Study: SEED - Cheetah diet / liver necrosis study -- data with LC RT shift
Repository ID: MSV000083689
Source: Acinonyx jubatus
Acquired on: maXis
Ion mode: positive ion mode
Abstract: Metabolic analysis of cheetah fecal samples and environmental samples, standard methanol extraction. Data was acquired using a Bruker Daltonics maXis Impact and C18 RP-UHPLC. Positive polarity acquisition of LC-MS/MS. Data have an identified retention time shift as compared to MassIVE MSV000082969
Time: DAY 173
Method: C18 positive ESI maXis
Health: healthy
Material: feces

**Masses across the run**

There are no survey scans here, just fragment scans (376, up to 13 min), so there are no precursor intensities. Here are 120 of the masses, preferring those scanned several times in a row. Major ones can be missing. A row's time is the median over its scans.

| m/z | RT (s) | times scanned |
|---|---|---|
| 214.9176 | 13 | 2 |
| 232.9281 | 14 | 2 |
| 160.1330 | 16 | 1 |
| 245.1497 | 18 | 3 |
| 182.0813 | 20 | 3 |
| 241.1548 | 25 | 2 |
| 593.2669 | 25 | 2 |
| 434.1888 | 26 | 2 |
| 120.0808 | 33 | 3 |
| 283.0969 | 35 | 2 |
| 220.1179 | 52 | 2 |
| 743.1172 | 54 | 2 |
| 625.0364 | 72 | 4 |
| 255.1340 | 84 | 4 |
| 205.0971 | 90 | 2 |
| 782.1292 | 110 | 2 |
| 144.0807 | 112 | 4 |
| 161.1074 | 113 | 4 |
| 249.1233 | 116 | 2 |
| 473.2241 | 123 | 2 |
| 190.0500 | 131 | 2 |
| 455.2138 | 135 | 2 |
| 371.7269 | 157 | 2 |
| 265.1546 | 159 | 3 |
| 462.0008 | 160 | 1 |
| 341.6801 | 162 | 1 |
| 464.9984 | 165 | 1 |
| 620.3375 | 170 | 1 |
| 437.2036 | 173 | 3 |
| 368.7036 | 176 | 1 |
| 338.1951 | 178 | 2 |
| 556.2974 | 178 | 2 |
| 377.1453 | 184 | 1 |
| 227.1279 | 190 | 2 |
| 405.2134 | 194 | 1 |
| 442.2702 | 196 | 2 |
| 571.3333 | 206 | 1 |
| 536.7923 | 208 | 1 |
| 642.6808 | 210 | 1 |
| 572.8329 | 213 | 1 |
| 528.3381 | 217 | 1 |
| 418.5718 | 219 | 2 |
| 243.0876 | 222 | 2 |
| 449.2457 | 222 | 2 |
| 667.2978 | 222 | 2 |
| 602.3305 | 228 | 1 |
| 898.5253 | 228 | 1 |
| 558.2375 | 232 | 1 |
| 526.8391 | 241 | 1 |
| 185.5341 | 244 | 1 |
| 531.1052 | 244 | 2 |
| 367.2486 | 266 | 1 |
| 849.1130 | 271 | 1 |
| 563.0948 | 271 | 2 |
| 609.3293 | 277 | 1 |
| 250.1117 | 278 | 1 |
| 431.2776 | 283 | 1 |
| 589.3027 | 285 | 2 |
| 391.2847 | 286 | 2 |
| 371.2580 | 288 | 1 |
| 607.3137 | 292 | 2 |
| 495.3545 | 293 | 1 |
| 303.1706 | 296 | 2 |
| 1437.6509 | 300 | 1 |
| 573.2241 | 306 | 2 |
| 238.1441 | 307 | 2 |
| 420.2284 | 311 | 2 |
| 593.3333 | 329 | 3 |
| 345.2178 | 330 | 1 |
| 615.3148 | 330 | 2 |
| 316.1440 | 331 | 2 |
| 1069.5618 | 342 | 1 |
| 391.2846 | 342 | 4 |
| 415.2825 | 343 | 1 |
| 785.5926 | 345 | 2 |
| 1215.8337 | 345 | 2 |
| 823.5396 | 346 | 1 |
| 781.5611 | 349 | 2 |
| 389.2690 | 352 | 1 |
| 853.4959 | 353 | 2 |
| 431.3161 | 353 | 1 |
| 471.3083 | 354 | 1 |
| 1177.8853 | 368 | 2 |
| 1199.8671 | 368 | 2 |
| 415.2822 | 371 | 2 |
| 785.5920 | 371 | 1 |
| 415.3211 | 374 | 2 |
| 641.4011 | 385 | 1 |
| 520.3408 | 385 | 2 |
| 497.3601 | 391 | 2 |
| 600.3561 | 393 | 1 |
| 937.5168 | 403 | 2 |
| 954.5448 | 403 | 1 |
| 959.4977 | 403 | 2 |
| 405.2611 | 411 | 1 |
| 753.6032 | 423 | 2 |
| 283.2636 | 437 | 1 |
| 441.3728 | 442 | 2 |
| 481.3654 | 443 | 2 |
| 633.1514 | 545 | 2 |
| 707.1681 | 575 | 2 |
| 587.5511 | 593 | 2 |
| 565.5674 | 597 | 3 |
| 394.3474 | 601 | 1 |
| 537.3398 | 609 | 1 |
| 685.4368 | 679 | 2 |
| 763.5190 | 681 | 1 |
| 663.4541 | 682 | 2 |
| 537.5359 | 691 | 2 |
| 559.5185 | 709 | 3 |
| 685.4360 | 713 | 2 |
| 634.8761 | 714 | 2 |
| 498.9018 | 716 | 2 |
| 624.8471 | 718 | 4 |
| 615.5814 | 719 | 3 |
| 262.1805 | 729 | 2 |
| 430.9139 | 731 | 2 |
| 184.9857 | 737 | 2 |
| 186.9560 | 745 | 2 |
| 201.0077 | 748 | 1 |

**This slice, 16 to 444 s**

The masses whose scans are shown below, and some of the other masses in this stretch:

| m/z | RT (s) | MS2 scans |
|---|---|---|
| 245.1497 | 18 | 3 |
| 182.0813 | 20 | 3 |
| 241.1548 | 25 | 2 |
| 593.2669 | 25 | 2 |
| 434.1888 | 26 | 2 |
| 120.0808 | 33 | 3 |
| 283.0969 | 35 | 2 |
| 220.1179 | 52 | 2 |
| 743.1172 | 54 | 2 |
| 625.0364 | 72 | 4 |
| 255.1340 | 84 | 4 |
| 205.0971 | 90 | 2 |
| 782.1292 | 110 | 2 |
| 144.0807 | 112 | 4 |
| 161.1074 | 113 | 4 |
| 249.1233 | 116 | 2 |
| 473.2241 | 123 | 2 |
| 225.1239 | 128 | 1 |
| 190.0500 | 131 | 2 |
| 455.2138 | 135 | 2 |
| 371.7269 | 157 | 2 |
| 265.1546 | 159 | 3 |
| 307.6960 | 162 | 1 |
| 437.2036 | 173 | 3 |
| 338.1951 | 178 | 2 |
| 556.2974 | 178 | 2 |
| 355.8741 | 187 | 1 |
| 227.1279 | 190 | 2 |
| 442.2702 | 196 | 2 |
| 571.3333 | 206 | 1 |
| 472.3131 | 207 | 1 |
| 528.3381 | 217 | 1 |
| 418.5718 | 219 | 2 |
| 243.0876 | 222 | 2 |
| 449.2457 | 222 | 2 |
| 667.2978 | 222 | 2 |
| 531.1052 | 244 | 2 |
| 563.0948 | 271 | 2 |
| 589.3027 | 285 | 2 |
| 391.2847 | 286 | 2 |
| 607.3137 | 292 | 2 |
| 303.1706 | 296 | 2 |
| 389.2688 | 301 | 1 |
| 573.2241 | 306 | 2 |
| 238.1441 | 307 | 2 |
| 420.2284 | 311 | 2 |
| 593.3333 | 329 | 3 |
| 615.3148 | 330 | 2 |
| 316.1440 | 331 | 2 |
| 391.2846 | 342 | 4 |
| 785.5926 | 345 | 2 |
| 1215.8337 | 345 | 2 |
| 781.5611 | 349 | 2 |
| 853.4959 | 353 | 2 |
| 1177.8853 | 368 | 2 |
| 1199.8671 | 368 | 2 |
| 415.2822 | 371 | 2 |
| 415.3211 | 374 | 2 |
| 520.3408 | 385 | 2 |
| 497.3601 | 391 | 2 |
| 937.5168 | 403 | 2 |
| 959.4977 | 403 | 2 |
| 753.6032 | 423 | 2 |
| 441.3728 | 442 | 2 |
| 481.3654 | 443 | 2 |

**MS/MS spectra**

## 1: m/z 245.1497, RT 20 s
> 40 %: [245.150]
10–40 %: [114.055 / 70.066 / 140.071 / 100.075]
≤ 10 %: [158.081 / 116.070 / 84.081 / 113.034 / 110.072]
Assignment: Likely formula C11H21N2O4 ([M]+, ion C11H21N2O4+).
Peaks: 245.150: precursor | 158.081: C7H12NO3+ | 140.071: C7H10NO2+ | 116.070: C5H10NO2+ | 114.055: C5H8NO2+ | 113.034: C4H5N2O2+ | 100.075: C5H10NO+ | 84.081: C5H10N+ | 70.066: C4H8N+
Chance of each structure for C11H21N2O4 [M]+: C[N+](C)(C)C(CO)C(=O)N1CCCC1C(=O)O (in silico): 0.18 | none of these: 0.82

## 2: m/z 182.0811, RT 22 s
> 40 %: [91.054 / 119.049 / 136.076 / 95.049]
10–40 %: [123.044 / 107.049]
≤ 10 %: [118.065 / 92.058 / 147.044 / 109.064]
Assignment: Neutral formula C9H11NO3 ([M+H]+); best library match Tyrosine, SMILES NC(Cc1ccc(O)cc1)C(=O)O.
Peaks: 147.044: C9H7O2+ | 136.076: C8H10NO+ tyrosine immonium | 123.044: C7H7O2+ | 119.049: C8H7O+ | 118.065: C8H8N+ | 109.064: C7H9O+ (*Cc1ccc(O)cc1) | 107.049: C7H7O+ hydroxybenzyl | 95.049: C6H7O+ (*c1ccc(O)cc1) | 91.054: C7H7+ benzyl/tropylium

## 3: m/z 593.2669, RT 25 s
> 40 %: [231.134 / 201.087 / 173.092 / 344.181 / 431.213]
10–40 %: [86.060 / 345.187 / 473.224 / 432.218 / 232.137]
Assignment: Likely formula C24H40N4O13 ([M+H]+, ion C24H41N4O13+).
Peaks: 431.213: C18H31N4O8+ | 344.181: C15H26N3O6+ | 231.134: C10H19N2O4+ | 201.087: C8H13N2O4+ | 173.092: C7H13N2O3+ | 86.060: C4H8NO+
Chance of each structure for C24H40N4O13 [M+H]+: CC(C)C(NC(=O)C1CC(O)CN1C(=O)C1CC(O)CN1C(=O)C(N)COC1OC(CO)C(O)C(O)C1O)C(=O)O (in silico): 0.14 | none of these: 0.86

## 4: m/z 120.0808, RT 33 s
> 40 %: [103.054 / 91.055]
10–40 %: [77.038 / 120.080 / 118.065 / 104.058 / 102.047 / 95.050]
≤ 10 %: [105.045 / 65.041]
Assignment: The ion is C8H10N+.
Peaks: 120.080: precursor | 103.054: C8H7+ | 102.047: C8H6+• | 91.055: C7H7+ | 77.038: C6H5+

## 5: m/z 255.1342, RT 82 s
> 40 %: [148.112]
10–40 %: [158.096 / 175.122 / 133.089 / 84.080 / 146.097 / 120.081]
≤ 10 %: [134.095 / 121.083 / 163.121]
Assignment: Likely formula C12H18N2O4 ([M+H]+, ion C12H19N2O4+).
Peaks: 158.096: C11H12N+ | 148.112: C10H14N+ | 133.089: C9H11N+• | 120.081: C8H10N+

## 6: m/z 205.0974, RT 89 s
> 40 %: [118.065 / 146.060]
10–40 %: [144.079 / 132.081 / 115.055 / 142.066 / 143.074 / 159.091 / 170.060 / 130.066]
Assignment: [M+H]+, C11H12N2O2, NC(Cc1c[nH]c2ccccc12)C(=O)O, Tryptophan [level 2].
Peaks: 170.060: C11H8NO+ | 159.091: C10H11N2+ tryptophan immonium | 146.060: C9H8NO+ | 142.066: C10H8N+ | 132.081: C9H10N+ (*Cc1c[nH]c2ccccc12) | 130.066: C9H8N+ indolylmethyl (quinolinium) | 118.065: C8H8N+ (*c1c[nH]c2ccccc12) | 115.055: C9H7+

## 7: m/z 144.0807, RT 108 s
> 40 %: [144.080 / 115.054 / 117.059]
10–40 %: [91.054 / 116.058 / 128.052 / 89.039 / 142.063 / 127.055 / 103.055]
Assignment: The ion is C10H10N+.
Peaks: 144.080: precursor | 127.055: C10H7+ | 115.054: C9H7+ | 91.054: C7H7+ | 89.039: C7H5+

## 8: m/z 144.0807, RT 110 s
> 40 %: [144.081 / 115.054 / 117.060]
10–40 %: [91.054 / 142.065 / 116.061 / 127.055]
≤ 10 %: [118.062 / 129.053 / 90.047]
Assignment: The ion is C10H10N+. Likely class: Indoles and derivatives.
Peaks: 144.081: precursor | 127.055: C10H7+ | 116.061: C9H8+• | 115.054: C9H7+ | 91.054: C7H7+ | 90.047: C7H6+•

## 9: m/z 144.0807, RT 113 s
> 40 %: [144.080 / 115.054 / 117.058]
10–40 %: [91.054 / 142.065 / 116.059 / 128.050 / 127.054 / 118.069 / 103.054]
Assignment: The ion is C10H10N+. Likely class: Indoles and derivatives.
Peaks: 144.080: precursor | 128.050: C9H6N+ | 127.054: C10H7+ | 115.054: C9H7+ | 103.054: C8H7+ | 91.054: C7H7+

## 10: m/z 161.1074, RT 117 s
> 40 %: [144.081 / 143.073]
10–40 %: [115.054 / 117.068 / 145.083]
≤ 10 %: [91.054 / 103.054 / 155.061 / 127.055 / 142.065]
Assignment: [M+H]+ of C10H12N2, probably Tryptamine, NCCc1c[nH]c2ccccc12.
Peaks: 144.081: C10H10N+ | 143.073: C10H9N+• | 115.054: C9H7+ | 103.054: C8H7+ | 91.054: C7H7+
Chance of each structure for C10H12N2 [M+H]+: Tryptamine, NCCc1c[nH]c2ccccc12: 0.83 | none of these: 0.17

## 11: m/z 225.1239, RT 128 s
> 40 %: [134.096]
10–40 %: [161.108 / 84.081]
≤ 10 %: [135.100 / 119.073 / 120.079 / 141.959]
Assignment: Tentative composition C11H17N2O3+.
Peaks: 161.108: C10H13N2+ | 134.096: C9H12N+ | 84.081: C5H10N+

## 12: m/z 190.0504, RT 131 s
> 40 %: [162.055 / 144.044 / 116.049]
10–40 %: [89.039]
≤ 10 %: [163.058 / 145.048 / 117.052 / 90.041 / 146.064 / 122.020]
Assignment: Putatively Kynurenic acid (C10H7NO3, [M+H]+): O=C(O)c1cc(=O)c2ccccc2[nH]1.
Peaks: 162.055: C9H8NO2+ | 144.044: C9H6NO+ | 116.049: C8H6N+ | 89.039: C7H5+

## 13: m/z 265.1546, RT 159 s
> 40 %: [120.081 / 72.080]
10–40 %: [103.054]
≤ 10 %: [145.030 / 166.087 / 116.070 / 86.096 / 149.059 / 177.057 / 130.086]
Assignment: Likely formula C14H20N2O3 ([M+H]+, ion C14H21N2O3+). Likely class: Carboxylic acids and derivatives.
Peaks: 166.087: C9H12NO2+ | 149.059: C9H9O2+ | 130.086: C6H12NO2+ | 120.081: C8H10N+ | 116.070: C5H10NO2+ | 103.054: C8H7+ | 86.096: C5H12N+ | 72.080: C4H10N+

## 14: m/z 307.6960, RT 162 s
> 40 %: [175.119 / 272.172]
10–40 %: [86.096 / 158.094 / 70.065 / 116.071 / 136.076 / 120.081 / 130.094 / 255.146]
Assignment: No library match. Formula: undetermined. By mass alone: 86.096 C5H12N+, 70.065 C4H8N+.

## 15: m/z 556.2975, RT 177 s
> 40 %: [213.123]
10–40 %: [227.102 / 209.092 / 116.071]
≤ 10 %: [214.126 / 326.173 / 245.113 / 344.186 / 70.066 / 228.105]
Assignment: Likely formula C25H41N5O9 ([M+H]+, ion C25H42N5O9+).
Peaks: 245.113: C10H17N2O5+ | 227.102: C10H15N2O4+ | 213.123: C10H17N2O3+ | 209.092: C10H13N2O3+ | 116.071: C5H10NO2+
Chance of each structure for C25H41N5O9 [M+H]+: CC(=O)NC(C(=O)NC(C(=O)NC(C(=O)N1CCCC1C(=O)N1CCCC1C(=O)O)C(C)C)C(C)O)C(C)O (in silico): 0.21 | none of these: 0.79

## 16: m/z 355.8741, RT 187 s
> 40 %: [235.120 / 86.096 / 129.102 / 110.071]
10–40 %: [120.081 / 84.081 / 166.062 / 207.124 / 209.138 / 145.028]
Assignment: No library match. Formula: undetermined. By mass alone: 129.102 C6H13N2O+, 120.081 C8H10N+, 110.071 C5H8N3+, 86.096 C5H12N+, 84.081 C5H10N+.

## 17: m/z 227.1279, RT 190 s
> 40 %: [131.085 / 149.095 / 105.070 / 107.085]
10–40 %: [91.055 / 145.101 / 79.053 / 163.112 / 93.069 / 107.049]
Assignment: Neutral formula C12H18O4 ([M+H]+); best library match 12-hydroxyjasmonic acid, SMILES O=C(O)CC1CCC(=O)C1CC=CCCO.
Peaks: 163.112: C11H15O+ | 149.095: C10H13O+ | 145.101: C11H13+ | 131.085: C10H11+ | 107.085: C8H11+ | 107.049: C7H7O+ | 105.070: C8H9+ | 93.069: C7H9+ | 91.055: C7H7+ | 79.053: C6H7+

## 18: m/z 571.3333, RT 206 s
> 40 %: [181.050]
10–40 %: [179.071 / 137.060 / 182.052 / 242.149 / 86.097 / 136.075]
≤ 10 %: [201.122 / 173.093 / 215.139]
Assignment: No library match. Formula: undetermined. By mass alone: 137.060 C8H9O2+, 86.097 C5H12N+.

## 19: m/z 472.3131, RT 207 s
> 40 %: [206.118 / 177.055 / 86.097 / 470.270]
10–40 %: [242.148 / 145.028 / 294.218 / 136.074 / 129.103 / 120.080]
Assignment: Tentative composition C22H42N5O6+. The call may need more than this one scan.
Peaks: 294.218: C16H28N3O2+ | 177.055: C10H9O3+ | 145.028: C9H5O2+ | 136.074: C6H8N4+• | 129.103: C6H13N2O+ | 120.080: C8H10N+ | 86.097: C5H12N+

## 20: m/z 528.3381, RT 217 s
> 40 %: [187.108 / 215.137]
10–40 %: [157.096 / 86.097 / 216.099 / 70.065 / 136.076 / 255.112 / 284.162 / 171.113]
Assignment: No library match. Formula: undetermined. By mass alone: 171.113 C8H15N2O2+, 136.076 C8H10NO+, 86.097 C5H12N+, 70.065 C4H8N+.

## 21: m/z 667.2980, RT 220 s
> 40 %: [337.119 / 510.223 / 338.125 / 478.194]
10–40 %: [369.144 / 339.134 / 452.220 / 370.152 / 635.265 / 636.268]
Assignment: Likely formula C34H42N4O10 ([M+H]+, ion C34H43N4O10+).
Peaks: 510.223: C27H32N3O7+ | 478.194: C23H30N2O9+• | 370.152: C20H22N2O5+• | 369.144: C20H21N2O5+ | 339.134: C19H19N2O4+ | 338.125: C19H18N2O4+• | 337.119: C19H17N2O4+
Chance of each structure for C34H42N4O10 [M+H]+: COC(=O)C1C(=O)c2c([nH]c(CC3NC(=O)C(C)=C3CCO)c2C)C1c1[nH]c(CC2NC(=O)C(C(O)CO)=C2C)c(C)c1CCC(=O)O (in silico): 0.16 | none of these: 0.84

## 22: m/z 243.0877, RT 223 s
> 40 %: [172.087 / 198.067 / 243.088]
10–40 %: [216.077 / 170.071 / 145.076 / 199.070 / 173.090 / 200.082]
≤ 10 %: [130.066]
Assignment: [M+H]+, C12H10N4O2, Cc1cc2nc3[nH]c(=O)[nH]c(=O)c3nc2cc1C, lumichrome [level 2].
Peaks: 243.088: precursor | 216.077: C11H10N3O2+ | 200.082: C11H10N3O+ | 198.067: C11H8N3O+ | 172.087: C10H10N3+ | 170.071: C10H8N3+ | 145.076: C9H9N2+ | 130.066: C9H8N+

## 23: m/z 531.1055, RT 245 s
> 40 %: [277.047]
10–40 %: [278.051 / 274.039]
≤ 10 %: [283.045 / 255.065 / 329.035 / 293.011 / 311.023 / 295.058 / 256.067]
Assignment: The ion is C30H20NaO8+.
Peaks: 283.045: C12H11O8+ | 277.047: C15H10NaO4+ | 255.065: C15H11O4+

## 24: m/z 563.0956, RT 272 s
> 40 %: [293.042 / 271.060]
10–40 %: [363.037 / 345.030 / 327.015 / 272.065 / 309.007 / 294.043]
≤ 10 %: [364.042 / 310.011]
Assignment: The ion is C30H20NaO10+.
Peaks: 293.042: C15H10NaO5+ | 271.060: C15H11O5+

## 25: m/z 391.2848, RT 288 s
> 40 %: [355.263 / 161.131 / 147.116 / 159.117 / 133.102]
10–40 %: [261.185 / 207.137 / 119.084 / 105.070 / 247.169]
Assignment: Likely formula C24H38O4 ([M+H]+, ion C24H39O4+).
Peaks: 355.263: C24H35O2+ | 261.185: C17H25O2+ | 247.169: C16H23O2+ | 207.137: C13H19O2+ | 161.131: C12H17+ | 159.117: C12H15+ | 147.116: C11H15+ | 133.102: C10H13+ | 105.070: C8H9+
Chance of each structure: CC(CCC(=O)O)C1CCC2C3CC(=O)C4CC(O)CCC4(C)C3CCC12C as [M+H]+: 0.16 | 3beta,7beta-Dihydroxychol-5-en-24-oic Acid, CC(CCC(=O)O)C1CCC2C3C(O)C=C4CC(O)CCC4(C)C3CCC12C as [M+H]+: 0.06 | Muricholic acid, CC(CCC(=O)O)C1CCC2C3C(O)C(O)C4CC(O)CCC4(C)C3CCC12C as [M+H-H2O]+: 0.04 | 12alpha-hydroxy-3-oxo-5beta-cholan-24-oate, CC(CCC(=O)O)C1CCC2C3CCC4CC(=O)CCC4(C)C3CC(O)C12C as [M+H]+: 0.04 | none of these: 0.70

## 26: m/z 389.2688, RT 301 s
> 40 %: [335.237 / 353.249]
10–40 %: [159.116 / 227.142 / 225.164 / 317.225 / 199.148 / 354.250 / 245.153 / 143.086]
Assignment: The ion is C24H37O4+.
Peaks: 335.237: C24H31O+ | 317.225: C24H29+ | 245.153: C16H21O2+ | 227.142: C16H19O+ | 225.164: C17H21+ | 199.148: C15H19+ | 159.116: C12H15+ | 143.086: C11H11+
Chance of each structure: 3-Dehydrocholic acid, CC(CCC(=O)O)C1CCC2C3C(O)CC4CC(=O)CCC4(C)C3CC(O)C12C as [M+H-H2O]+: 0.15 | 3,12-Diketocholanic acid, CC(CCC(=O)O)C1CCC2C3CCC4CC(=O)CCC4(C)C3CC(=O)C12C as [M+H]+: 0.07 | CC(CCC(=O)O)C1CCC2C3C(O)CC4(O)CC(O)CCC4(C)C3CC(O)C12C as [M+H-2H2O]+: 0.05 | CC(CCC(=O)O)C1CCC2C3C(O)C(O)C4CC(O)CCC4(C)C3CC(O)C12C as [M+H-2H2O]+: 0.04 | 1beta-Hydroxycholic acid, CC(CCC(=O)O)C1CCC2C3C(O)CC4CC(O)CC(O)C4(C)C3CC(O)C12C as [M+H-2H2O]+: 0.04 | none of these: 0.65

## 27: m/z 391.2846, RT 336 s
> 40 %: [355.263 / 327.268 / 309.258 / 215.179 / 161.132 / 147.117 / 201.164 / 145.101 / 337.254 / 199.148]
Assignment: Neutral formula C24H38O4 ([M+H]+); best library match 12-Ketolithocholic acid, SMILES OC(=O)CCC(C)C1CCC2C3CCC4CC(O)CCC4(C)C3CC(=O)C12C.
Peaks: 355.263: C24H35O2+ | 327.268: C23H35O+ | 309.258: C23H33+ | 215.179: C16H23+ | 201.164: C15H21+ | 199.148: C15H19+ | 161.132: C12H17+ | 147.117: C11H15+ | 145.101: C11H13+

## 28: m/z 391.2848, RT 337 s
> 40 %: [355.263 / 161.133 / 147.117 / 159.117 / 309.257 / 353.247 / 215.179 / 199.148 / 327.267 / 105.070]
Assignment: The ion is C24H39O4+. Likely class: Steroids and steroid derivatives. May be an in-source fragment.
Peaks: 355.263: C24H35O2+ | 327.267: C23H35O+ | 309.257: C23H33+ | 215.179: C16H23+ | 199.148: C15H19+ | 161.133: C12H17+ | 159.117: C12H15+ | 147.117: C11H15+ | 105.070: C8H9+

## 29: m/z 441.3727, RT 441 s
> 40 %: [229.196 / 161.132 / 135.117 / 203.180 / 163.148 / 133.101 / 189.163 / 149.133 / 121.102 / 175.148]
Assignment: The ion is C30H49O2+.
Peaks: 203.180: C15H23+ | 189.163: C14H21+ | 175.148: C13H19+ | 163.148: C12H19+ | 161.132: C12H17+ | 149.133: C11H17+ | 135.117: C10H15+ | 133.101: C10H13+ | 121.102: C9H13+

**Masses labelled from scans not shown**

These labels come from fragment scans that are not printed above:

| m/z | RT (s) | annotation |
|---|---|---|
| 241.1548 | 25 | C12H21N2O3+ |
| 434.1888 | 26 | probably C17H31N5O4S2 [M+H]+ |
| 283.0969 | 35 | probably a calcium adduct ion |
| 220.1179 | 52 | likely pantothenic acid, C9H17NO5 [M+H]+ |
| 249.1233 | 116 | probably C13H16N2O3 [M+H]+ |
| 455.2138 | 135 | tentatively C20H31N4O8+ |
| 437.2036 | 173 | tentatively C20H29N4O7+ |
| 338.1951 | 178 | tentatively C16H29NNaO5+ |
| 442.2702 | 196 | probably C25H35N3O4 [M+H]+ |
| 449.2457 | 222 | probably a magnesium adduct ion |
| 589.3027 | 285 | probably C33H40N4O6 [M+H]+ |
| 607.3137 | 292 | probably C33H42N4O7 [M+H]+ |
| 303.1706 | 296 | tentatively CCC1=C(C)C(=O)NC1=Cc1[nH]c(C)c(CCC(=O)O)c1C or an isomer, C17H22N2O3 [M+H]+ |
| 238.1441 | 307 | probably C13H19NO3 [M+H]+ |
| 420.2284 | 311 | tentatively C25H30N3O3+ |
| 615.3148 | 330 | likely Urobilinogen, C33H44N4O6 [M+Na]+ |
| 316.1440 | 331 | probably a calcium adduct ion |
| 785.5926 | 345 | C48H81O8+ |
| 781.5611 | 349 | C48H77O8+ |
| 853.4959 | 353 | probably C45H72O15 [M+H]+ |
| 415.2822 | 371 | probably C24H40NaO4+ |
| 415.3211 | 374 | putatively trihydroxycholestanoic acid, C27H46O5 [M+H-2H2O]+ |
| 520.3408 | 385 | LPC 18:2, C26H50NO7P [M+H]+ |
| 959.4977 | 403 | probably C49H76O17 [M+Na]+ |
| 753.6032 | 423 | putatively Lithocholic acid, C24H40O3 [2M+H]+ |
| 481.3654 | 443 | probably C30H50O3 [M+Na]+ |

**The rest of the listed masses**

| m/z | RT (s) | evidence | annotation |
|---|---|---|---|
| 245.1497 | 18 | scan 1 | probably C11H21N2O4 [M]+ |
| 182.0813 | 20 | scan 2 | putatively Tyrosine, C9H11NO3 [M+H]+ |
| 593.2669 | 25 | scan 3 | probably C24H40N4O13 [M+H]+ |
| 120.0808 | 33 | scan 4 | C8H10N+ |
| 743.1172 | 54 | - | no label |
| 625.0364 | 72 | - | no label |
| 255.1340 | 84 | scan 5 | probably C12H18N2O4 [M+H]+ |
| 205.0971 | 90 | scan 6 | putatively Tryptophan, C11H12N2O2 [M+H]+ |
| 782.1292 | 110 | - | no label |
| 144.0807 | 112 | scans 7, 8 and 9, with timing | probably [M+H-NH3]+ of the molecule that gives 161.1074 (likely Tryptamine) |
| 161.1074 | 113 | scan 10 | likely Tryptamine, C10H12N2 [M+H]+ |
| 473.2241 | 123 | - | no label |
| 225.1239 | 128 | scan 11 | tentatively C11H17N2O3+ |
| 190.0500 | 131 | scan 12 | putatively Kynurenic acid, C10H7NO3 [M+H]+ |
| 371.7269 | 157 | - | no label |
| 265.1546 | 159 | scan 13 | probably C14H20N2O3 [M+H]+ |
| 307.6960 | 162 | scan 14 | no label |
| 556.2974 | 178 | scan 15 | probably C25H41N5O9 [M+H]+ |
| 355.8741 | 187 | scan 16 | no label |
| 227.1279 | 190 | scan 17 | putatively 12-hydroxyjasmonic acid, C12H18O4 [M+H]+ |
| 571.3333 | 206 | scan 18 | no label |
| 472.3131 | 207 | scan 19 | tentatively C22H42N5O6+ |
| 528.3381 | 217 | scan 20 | no label |
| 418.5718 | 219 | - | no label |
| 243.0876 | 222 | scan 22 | putatively lumichrome, C12H10N4O2 [M+H]+ |
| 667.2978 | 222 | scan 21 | probably C34H42N4O10 [M+H]+ |
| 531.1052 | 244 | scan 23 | C30H20NaO8+ |
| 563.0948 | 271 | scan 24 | C30H20NaO10+ |
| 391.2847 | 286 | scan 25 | probably C24H38O4 [M+H]+ |
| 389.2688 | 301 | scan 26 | C24H37O4+ |
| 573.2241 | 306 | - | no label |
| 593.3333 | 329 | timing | probably [M+H]+ of the molecule that gives 615.3148 (likely Urobilinogen) |
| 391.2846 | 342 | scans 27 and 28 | putatively 12-Ketolithocholic acid, C24H38O4 [M+H]+ |
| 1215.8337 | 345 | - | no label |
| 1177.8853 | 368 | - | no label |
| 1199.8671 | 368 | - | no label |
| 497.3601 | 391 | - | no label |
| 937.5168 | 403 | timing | probably [M+H]+ of the molecule that gives 959.4977 (C49H76O17) |
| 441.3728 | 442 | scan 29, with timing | probably [M+H-H2O]+ of the molecule that gives 481.3654 (C30H50O3) |

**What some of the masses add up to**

- At 113 s, 2 masses probably come from one molecule, likely Tryptamine (C10H12N2): 161.1074 [M+H]+ and 144.0807 [M+H-NH3]+.
- At 330 s, 2 masses probably come from one molecule, likely Urobilinogen (C33H44N4O6): 615.3148 [M+Na]+ and 593.3333 [M+H]+.
- At 403 s, 2 masses probably come from one molecule, C49H76O17: 959.4977 [M+Na]+ and 937.5168 [M+H]+.
- At 443 s, 2 masses probably come from one molecule, C30H50O3: 481.3654 [M+Na]+ and 441.3728 [M+H-H2O]+.